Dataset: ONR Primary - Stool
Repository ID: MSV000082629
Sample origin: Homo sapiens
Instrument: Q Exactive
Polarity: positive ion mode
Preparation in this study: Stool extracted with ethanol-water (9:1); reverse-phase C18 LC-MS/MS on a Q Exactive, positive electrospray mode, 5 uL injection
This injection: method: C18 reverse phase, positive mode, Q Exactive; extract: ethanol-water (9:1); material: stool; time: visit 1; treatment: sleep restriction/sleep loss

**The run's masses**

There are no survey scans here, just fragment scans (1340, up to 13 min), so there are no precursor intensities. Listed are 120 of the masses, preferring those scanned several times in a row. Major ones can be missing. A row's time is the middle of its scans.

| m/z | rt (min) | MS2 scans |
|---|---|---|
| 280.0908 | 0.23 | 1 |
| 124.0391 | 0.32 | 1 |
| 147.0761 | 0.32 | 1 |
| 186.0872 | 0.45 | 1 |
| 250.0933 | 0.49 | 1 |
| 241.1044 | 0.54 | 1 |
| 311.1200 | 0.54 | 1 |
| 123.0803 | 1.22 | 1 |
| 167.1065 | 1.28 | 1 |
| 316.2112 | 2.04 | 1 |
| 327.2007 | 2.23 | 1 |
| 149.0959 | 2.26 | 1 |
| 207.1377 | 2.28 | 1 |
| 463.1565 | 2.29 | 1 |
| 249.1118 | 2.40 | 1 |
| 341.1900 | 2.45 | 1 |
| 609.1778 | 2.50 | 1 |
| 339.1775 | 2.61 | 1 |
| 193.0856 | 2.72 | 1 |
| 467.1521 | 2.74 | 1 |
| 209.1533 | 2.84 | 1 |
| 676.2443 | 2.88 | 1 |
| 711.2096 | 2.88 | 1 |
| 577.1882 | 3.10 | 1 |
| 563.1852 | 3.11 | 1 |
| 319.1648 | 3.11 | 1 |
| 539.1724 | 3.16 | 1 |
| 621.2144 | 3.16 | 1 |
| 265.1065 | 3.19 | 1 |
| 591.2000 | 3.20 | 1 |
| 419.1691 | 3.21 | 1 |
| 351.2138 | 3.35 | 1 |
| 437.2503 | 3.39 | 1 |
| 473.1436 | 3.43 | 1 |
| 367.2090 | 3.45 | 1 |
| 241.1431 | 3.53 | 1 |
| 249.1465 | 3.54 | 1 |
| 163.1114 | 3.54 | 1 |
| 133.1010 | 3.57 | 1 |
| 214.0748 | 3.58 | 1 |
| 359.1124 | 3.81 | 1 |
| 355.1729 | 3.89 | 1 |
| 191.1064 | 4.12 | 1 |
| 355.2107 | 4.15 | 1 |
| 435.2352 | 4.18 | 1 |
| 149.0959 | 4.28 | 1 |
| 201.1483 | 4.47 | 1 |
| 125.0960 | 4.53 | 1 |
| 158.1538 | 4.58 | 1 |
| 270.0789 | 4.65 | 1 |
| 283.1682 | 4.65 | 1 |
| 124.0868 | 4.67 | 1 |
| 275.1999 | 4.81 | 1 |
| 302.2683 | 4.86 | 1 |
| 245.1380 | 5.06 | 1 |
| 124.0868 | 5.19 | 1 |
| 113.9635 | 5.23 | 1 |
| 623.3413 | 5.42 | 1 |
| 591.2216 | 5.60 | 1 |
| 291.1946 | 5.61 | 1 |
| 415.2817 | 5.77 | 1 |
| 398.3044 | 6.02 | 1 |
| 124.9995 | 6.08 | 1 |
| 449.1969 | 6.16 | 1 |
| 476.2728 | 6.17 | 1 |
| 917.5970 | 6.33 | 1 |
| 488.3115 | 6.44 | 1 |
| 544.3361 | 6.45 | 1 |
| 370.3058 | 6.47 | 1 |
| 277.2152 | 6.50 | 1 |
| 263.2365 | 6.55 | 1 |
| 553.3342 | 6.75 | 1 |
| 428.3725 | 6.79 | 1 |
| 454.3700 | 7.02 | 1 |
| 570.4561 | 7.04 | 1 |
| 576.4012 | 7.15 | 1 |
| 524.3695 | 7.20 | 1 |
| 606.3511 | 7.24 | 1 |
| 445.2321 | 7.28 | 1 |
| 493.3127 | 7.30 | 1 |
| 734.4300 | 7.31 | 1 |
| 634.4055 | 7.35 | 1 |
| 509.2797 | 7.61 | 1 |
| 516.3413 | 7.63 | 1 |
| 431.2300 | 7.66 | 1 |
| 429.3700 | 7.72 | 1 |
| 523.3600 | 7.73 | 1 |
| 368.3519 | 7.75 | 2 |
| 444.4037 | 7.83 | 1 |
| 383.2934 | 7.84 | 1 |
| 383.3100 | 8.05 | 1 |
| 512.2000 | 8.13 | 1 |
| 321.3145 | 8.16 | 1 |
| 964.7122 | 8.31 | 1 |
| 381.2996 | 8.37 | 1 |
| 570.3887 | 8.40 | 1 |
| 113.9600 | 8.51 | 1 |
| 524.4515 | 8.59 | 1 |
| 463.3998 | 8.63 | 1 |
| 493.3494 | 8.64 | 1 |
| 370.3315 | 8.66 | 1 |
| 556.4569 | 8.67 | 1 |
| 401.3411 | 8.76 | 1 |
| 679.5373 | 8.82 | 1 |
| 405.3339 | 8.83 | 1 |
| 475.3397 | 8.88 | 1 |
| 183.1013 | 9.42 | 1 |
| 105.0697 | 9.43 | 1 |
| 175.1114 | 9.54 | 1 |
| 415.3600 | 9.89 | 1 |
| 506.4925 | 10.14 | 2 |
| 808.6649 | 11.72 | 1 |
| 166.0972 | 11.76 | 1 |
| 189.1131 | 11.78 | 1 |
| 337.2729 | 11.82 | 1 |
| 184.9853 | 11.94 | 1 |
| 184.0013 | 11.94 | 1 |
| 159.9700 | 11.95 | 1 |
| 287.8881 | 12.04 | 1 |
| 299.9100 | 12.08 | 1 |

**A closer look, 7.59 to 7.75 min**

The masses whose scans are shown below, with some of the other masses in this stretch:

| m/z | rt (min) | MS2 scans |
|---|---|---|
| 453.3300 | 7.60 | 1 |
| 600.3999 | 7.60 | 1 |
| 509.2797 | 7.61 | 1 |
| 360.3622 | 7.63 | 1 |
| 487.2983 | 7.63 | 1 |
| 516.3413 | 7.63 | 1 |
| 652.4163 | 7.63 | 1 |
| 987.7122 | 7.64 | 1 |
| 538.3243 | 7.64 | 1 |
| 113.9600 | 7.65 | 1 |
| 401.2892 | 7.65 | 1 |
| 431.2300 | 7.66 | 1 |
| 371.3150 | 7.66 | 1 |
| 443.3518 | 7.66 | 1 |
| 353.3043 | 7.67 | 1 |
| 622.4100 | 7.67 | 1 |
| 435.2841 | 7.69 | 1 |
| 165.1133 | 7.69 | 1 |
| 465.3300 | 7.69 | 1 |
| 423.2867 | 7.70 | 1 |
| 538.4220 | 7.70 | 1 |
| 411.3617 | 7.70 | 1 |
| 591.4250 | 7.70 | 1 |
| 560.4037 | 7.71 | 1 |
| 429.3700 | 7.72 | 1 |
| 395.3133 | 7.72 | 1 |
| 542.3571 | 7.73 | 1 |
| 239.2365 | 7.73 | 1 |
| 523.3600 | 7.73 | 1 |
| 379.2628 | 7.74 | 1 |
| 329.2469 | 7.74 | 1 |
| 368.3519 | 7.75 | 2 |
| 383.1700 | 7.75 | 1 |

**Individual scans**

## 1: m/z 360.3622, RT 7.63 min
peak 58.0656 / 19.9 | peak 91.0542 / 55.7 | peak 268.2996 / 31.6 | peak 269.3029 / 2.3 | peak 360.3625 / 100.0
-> Composition C25H46N+; not identified further. (p = 1.00). Likely class: Benzene and substituted derivatives.
Peak formulas, by exact mass: m/z 360.3625 precursor; m/z 268.2996 C18H38N+ (loss of C7H8); m/z 91.0542 C7H7+; m/z 58.0656 C3H8N+

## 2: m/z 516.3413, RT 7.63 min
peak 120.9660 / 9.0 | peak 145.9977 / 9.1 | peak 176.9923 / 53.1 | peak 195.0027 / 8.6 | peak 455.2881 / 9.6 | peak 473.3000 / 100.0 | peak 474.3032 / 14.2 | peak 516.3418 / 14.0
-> Probably LPE O-20:1, C25H52NO6P, as [M+Na]+. (p = 0.73).
Peak formulas, by exact mass: m/z 516.3418 precursor; m/z 473.3000 C23H47NaO6P+ (loss of C2H5N); m/z 455.2881 C23H45NaO5P+ (loss of C2H7NO); m/z 195.0027 C3H9NaO6P+; m/z 176.9923 C3H7NaO5P+; m/z 145.9977 C2H6NNaO3P+

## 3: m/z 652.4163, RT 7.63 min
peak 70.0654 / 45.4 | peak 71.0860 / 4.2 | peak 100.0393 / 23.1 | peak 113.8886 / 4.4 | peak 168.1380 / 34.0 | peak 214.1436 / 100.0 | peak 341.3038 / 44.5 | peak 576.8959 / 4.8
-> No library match. Formula candidates: C32H63NO10P+ 0.45; C34H58N3O9+ 0.24. By mass alone: 168.1380 C10H18NO+, 100.0393 C4H6NO2+, 70.0654 C4H8N+.

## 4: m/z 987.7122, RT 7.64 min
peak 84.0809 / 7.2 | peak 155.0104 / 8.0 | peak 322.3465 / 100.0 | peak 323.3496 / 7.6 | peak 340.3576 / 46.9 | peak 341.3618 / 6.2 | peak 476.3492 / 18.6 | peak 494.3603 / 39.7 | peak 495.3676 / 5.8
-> Appears at about the same time as scan 2, and the two masses fit one molecule, C25H52NO6P, as [M+Na]+ there and [2M+H]+ here. Tentatively the lipid LPE O-20:1 (C25H52NO6P, [2M+H]+). Another ion of the same compound would help confirm this. (p = 0.64).
Peak formulas, by exact mass: m/z 495.3676 C29H51O6+; m/z 494.3603 C25H53NO6P+; m/z 476.3492 C25H51NO5P+; m/z 340.3576 C22H46NO+; m/z 322.3465 C22H44N+; m/z 155.0104 C3H8O5P+; m/z 84.0809 C5H10N+

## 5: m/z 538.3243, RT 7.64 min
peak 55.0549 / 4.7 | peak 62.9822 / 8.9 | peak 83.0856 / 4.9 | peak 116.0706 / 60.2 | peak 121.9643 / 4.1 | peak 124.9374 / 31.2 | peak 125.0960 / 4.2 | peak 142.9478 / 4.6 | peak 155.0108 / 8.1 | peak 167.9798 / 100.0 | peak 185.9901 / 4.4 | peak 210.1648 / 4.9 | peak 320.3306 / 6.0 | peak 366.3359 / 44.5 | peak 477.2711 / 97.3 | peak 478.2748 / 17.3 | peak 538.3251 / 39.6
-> Appears at about the same time as scan 2, and the two masses fit one molecule, C25H52NO6P, as [M+Na]+ there and [M+2Na-H]+ here. Without that clue: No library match. Formula candidates: C29H45N3NaO5+ 0.10. By mass alone: 116.0706 C5H10NO2+.

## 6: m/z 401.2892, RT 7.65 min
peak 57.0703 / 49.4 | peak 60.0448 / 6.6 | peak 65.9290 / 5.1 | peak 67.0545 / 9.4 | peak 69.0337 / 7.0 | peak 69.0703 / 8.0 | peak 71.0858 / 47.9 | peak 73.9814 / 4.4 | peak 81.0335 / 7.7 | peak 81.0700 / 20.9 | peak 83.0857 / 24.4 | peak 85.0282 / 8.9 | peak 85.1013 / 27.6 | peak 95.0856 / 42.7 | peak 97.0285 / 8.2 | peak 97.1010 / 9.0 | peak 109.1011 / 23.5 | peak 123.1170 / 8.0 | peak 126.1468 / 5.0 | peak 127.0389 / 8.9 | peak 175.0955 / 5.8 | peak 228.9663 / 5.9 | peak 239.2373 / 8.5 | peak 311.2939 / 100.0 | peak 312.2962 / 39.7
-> Ion formula probably C22H41O6+. (p = 0.89).
Peak formulas, by exact mass: m/z 311.2939 C20H39O2+ (loss of C2H2O4); m/z 239.2373 C16H31O+; m/z 175.0955 C8H15O4+; m/z 127.0389 C6H7O3+; m/z 123.1170 C9H15+; m/z 109.1011 C8H13+; m/z 97.1010 C7H13+; m/z 97.0285 C5H5O2+; m/z 95.0856 C7H11+; m/z 85.1013 C6H13+; m/z 85.0282 C4H5O2+; m/z 83.0857 C6H11+; m/z 81.0700 C6H9+; m/z 81.0335 C5H5O+; m/z 71.0858 C5H11+; m/z 69.0703 C5H9+; m/z 69.0337 C4H5O+; m/z 67.0545 C5H7+; m/z 57.0703 C4H9+

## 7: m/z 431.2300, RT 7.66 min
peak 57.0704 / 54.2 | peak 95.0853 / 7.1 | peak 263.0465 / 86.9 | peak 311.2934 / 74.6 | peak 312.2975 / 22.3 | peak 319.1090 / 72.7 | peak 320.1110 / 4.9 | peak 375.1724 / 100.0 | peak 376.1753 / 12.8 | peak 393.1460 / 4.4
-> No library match. No confident formula. By mass alone: 95.0853 C7H11+, 57.0704 C4H9+.

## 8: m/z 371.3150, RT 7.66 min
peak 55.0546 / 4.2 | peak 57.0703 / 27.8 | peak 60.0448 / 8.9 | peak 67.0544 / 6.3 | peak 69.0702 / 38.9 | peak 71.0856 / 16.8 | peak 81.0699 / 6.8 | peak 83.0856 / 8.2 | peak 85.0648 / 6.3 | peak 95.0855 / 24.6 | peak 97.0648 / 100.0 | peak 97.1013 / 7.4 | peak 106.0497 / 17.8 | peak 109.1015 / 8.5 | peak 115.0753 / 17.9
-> Ion C22H43O4+, likely [M+H]+ of C22H42O4; structure open. (p = 0.85).
Peak formulas, by exact mass: m/z 115.0753 C6H11O2+; m/z 109.1015 C8H13+; m/z 97.1013 C7H13+; m/z 97.0648 C6H9O+; m/z 95.0855 C7H11+; m/z 85.0648 C5H9O+; m/z 83.0856 C6H11+; m/z 81.0699 C6H9+; m/z 71.0856 C5H11+; m/z 69.0702 C5H9+; m/z 67.0544 C5H7+; m/z 57.0703 C4H9+; m/z 55.0546 C4H7+

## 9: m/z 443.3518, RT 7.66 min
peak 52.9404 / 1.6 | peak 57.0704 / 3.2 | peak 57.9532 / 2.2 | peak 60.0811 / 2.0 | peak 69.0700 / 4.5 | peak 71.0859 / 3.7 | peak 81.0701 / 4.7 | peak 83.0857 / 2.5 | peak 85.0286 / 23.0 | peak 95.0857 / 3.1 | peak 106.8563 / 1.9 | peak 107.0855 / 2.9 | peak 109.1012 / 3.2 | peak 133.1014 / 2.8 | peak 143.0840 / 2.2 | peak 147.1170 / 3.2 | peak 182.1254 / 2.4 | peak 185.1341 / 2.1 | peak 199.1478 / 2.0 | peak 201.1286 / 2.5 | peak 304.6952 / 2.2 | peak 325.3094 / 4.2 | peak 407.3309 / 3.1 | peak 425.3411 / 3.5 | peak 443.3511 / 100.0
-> Ion formula probably C29H47O3+. (p = 0.71).
Peak formulas, by exact mass: m/z 443.3511 precursor; m/z 425.3411 C29H45O2+ (loss of H2O); m/z 407.3309 C29H43O+ (loss of 2 H2O); m/z 325.3094 C21H41O2+; m/z 199.1478 C15H19+; m/z 147.1170 C11H15+; m/z 133.1014 C10H13+; m/z 109.1012 C8H13+; m/z 107.0855 C8H11+; m/z 95.0857 C7H11+; m/z 85.0286 C4H5O2+; m/z 83.0857 C6H11+; m/z 81.0701 C6H9+; m/z 71.0859 C5H11+; m/z 69.0700 C5H9+; m/z 57.0704 C4H9+

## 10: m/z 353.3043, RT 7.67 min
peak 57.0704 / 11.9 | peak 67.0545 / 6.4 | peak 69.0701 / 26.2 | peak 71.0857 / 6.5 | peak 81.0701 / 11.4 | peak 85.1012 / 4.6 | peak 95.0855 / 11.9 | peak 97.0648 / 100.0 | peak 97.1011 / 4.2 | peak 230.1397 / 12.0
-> Composition C22H41O3+; not identified further. (p = 1.00).
Peak formulas, by exact mass: m/z 97.1011 C7H13+; m/z 97.0648 C6H9O+; m/z 95.0855 C7H11+; m/z 85.1012 C6H13+; m/z 81.0701 C6H9+; m/z 71.0857 C5H11+; m/z 69.0701 C5H9+; m/z 67.0545 C5H7+; m/z 57.0704 C4H9+

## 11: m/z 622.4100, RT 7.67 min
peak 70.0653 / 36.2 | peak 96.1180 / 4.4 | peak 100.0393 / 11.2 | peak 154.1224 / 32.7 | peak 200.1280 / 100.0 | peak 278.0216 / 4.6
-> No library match. Formula candidates: C38H56NO6+ 0.55. If C38H56NO6+: assigned product ions: 200.1280 C10H18NO3+, 154.1224 C9H16NO+, 100.0393 C4H6NO2+, 70.0653 C4H8N+.

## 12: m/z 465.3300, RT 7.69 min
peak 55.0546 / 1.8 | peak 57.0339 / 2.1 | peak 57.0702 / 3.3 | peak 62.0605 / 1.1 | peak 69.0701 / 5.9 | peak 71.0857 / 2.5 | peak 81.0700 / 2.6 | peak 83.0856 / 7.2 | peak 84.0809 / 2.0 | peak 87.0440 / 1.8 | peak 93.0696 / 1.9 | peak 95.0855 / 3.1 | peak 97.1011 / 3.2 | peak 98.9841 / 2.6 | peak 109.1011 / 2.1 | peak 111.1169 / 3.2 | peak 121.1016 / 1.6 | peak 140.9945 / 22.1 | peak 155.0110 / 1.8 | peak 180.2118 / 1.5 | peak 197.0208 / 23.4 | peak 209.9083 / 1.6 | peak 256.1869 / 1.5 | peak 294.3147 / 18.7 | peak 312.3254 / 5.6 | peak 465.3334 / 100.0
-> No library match. No confident formula. By mass alone: 121.1016 C9H13+, 111.1169 C8H15+, 109.1011 C8H13+, 97.1011 C7H13+, 95.0855 C7H11+, 93.0696 C7H9+, 87.0440 C4H7O2+, 84.0809 C5H10N+, 83.0856 C6H11+, 81.0700 C6H9+, 71.0857 C5H11+, 69.0701 C5H9+, 57.0702 C4H9+, 57.0339 C3H5O+, 55.0546 C4H7+.

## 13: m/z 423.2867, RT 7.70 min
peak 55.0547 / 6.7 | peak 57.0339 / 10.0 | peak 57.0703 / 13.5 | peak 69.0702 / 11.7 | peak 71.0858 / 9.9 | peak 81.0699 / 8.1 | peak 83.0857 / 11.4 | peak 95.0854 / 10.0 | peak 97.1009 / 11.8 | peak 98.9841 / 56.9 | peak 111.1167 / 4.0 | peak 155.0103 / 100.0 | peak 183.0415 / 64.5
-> Probably LPA O-18:1, C21H43O6P, as [M+H]+. (p = 0.75).
Peak formulas, by exact mass: m/z 183.0415 C5H12O5P+; m/z 155.0103 C3H8O5P+; m/z 111.1167 C8H15+; m/z 98.9841 H4O4P+; m/z 97.1009 C7H13+; m/z 95.0854 C7H11+; m/z 83.0857 C6H11+; m/z 81.0699 C6H9+; m/z 71.0858 C5H11+; m/z 69.0702 C5H9+; m/z 57.0703 C4H9+; m/z 57.0339 C3H5O+; m/z 55.0547 C4H7+

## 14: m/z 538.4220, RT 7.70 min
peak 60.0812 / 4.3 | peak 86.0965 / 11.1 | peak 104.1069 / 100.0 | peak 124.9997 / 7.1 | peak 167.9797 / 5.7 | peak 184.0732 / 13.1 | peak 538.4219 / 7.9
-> Ion C28H61NO6P+, likely [M+H]+ of C28H60NO6P; structure open. (p = 0.87). Likely class: Glycerophospholipids.
Peak formulas, by exact mass: m/z 538.4219 precursor; m/z 184.0732 C5H15NO4P+; m/z 124.9997 C2H6O4P+; m/z 104.1069 C5H14NO+; m/z 86.0965 C5H12N+; m/z 60.0812 C3H10N+

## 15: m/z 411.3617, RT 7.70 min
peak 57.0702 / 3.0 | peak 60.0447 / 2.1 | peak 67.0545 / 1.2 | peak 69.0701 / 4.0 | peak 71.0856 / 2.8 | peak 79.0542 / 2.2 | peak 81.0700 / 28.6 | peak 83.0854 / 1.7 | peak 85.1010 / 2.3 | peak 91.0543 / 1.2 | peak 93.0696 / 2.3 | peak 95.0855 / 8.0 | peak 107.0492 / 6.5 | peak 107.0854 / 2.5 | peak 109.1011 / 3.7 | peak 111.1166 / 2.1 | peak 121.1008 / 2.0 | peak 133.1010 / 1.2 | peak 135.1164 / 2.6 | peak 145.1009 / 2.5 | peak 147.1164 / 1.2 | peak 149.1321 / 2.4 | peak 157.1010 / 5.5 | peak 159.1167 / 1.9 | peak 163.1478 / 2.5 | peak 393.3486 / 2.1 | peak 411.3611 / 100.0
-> Composition C29H47O+; not identified further. (p = 1.00). Likely class: Steroids and steroid derivatives.
Peak formulas, by exact mass: m/z 411.3611 precursor; m/z 163.1478 C12H19+; m/z 159.1167 C12H15+; m/z 157.1010 C12H13+; m/z 149.1321 C11H17+; m/z 147.1164 C11H15+; m/z 145.1009 C11H13+; m/z 135.1164 C10H15+; m/z 133.1010 C10H13+; m/z 121.1008 C9H13+; m/z 111.1166 C8H15+; m/z 109.1011 C8H13+; m/z 107.0854 C8H11+; m/z 107.0492 C7H7O+; m/z 95.0855 C7H11+; m/z 93.0696 C7H9+; m/z 91.0543 C7H7+; m/z 85.1010 C6H13+; m/z 83.0854 C6H11+; m/z 81.0700 C6H9+; m/z 79.0542 C6H7+; m/z 71.0856 C5H11+; m/z 69.0701 C5H9+; m/z 67.0545 C5H7+; m/z 57.0702 C4H9+

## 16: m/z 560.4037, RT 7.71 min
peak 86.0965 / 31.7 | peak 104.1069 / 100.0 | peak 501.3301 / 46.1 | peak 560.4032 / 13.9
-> Comes out with scan 14, and together they fit one molecule, C28H60NO6P, as [M+H]+ there and [M+Na]+ here. Probably LPC O-20:0, C28H60NO6P, as [M+Na]+. (p = 0.77).
Peak formulas, by exact mass: m/z 560.4032 precursor; m/z 501.3301 C25H51NaO6P+ (loss of C3H9N); m/z 104.1069 C5H14NO+; m/z 86.0965 C5H12N+

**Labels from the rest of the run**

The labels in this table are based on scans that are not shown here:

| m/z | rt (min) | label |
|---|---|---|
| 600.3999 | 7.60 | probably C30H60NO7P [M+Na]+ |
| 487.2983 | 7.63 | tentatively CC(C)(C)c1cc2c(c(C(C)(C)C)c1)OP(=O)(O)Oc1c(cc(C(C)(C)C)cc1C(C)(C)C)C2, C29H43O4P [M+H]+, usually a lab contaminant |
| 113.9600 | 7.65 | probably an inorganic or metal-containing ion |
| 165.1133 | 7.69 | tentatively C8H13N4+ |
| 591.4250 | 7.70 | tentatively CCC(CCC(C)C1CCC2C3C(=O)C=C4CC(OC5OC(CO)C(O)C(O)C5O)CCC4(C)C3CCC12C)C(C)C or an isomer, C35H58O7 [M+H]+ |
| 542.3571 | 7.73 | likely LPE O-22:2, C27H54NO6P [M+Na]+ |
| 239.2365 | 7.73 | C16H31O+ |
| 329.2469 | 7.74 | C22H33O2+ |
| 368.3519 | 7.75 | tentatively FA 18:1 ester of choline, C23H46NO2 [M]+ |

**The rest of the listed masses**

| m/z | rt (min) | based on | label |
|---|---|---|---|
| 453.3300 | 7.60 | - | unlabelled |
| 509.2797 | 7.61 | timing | probably [M+Na]+ of the molecule that gives 487.2983 (C29H43O4P), usually a lab contaminant |
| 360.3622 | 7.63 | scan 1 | C25H46N+ |
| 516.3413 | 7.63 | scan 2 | likely LPE O-20:1, C25H52NO6P [M+Na]+ |
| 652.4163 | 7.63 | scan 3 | unlabelled |
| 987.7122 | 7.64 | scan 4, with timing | probably [2M+H]+ of the molecule that gives 516.3413 (likely LPE O-20:1) |
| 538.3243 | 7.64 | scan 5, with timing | probably [M+2Na-H]+ of the molecule that gives 516.3413 (likely LPE O-20:1) |
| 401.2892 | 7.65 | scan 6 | tentatively C22H41O6+ |
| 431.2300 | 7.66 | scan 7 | unlabelled |
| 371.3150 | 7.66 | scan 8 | probably C22H42O4 [M+H]+ |
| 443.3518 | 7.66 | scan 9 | tentatively C29H47O3+ |
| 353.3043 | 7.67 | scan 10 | C22H41O3+ |
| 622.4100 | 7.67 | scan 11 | unlabelled |
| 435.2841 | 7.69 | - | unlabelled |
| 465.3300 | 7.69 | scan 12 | unlabelled |
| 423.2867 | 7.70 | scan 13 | likely LPA O-18:1, C21H43O6P [M+H]+ |
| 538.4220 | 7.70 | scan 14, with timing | probably [M+H]+ of the molecule that gives 560.4037 (likely LPC O-20:0) |
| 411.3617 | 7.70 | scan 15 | C29H47O+ |
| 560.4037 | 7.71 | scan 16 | likely LPC O-20:0, C28H60NO6P [M+Na]+ |
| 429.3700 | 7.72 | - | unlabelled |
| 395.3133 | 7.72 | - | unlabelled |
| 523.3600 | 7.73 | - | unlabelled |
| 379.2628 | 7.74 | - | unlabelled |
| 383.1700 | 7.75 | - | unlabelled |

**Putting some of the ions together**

- At 7.63 min, 2 masses probably come from one molecule, tentatively CC(C)(C)c1cc2c(c(C(C)(C)C)c1)OP(=O)(O)Oc1c(cc(C(C)(C)C)cc1C(C)(C)C)C2 (C29H43O4P), usually a lab contaminant: 487.2983 [M+H]+ and 509.2797 [M+Na]+.
- At 7.63 min, 3 masses probably come from one molecule, likely LPE O-20:1 (C25H52NO6P): 516.3413 [M+Na]+, 538.3243 [M+2Na-H]+ and 987.7122 [2M+H]+.
- At 7.71 min, 2 masses probably come from one molecule, likely LPC O-20:0 (C28H60NO6P): 560.4037 [M+Na]+ and 538.4220 [M+H]+.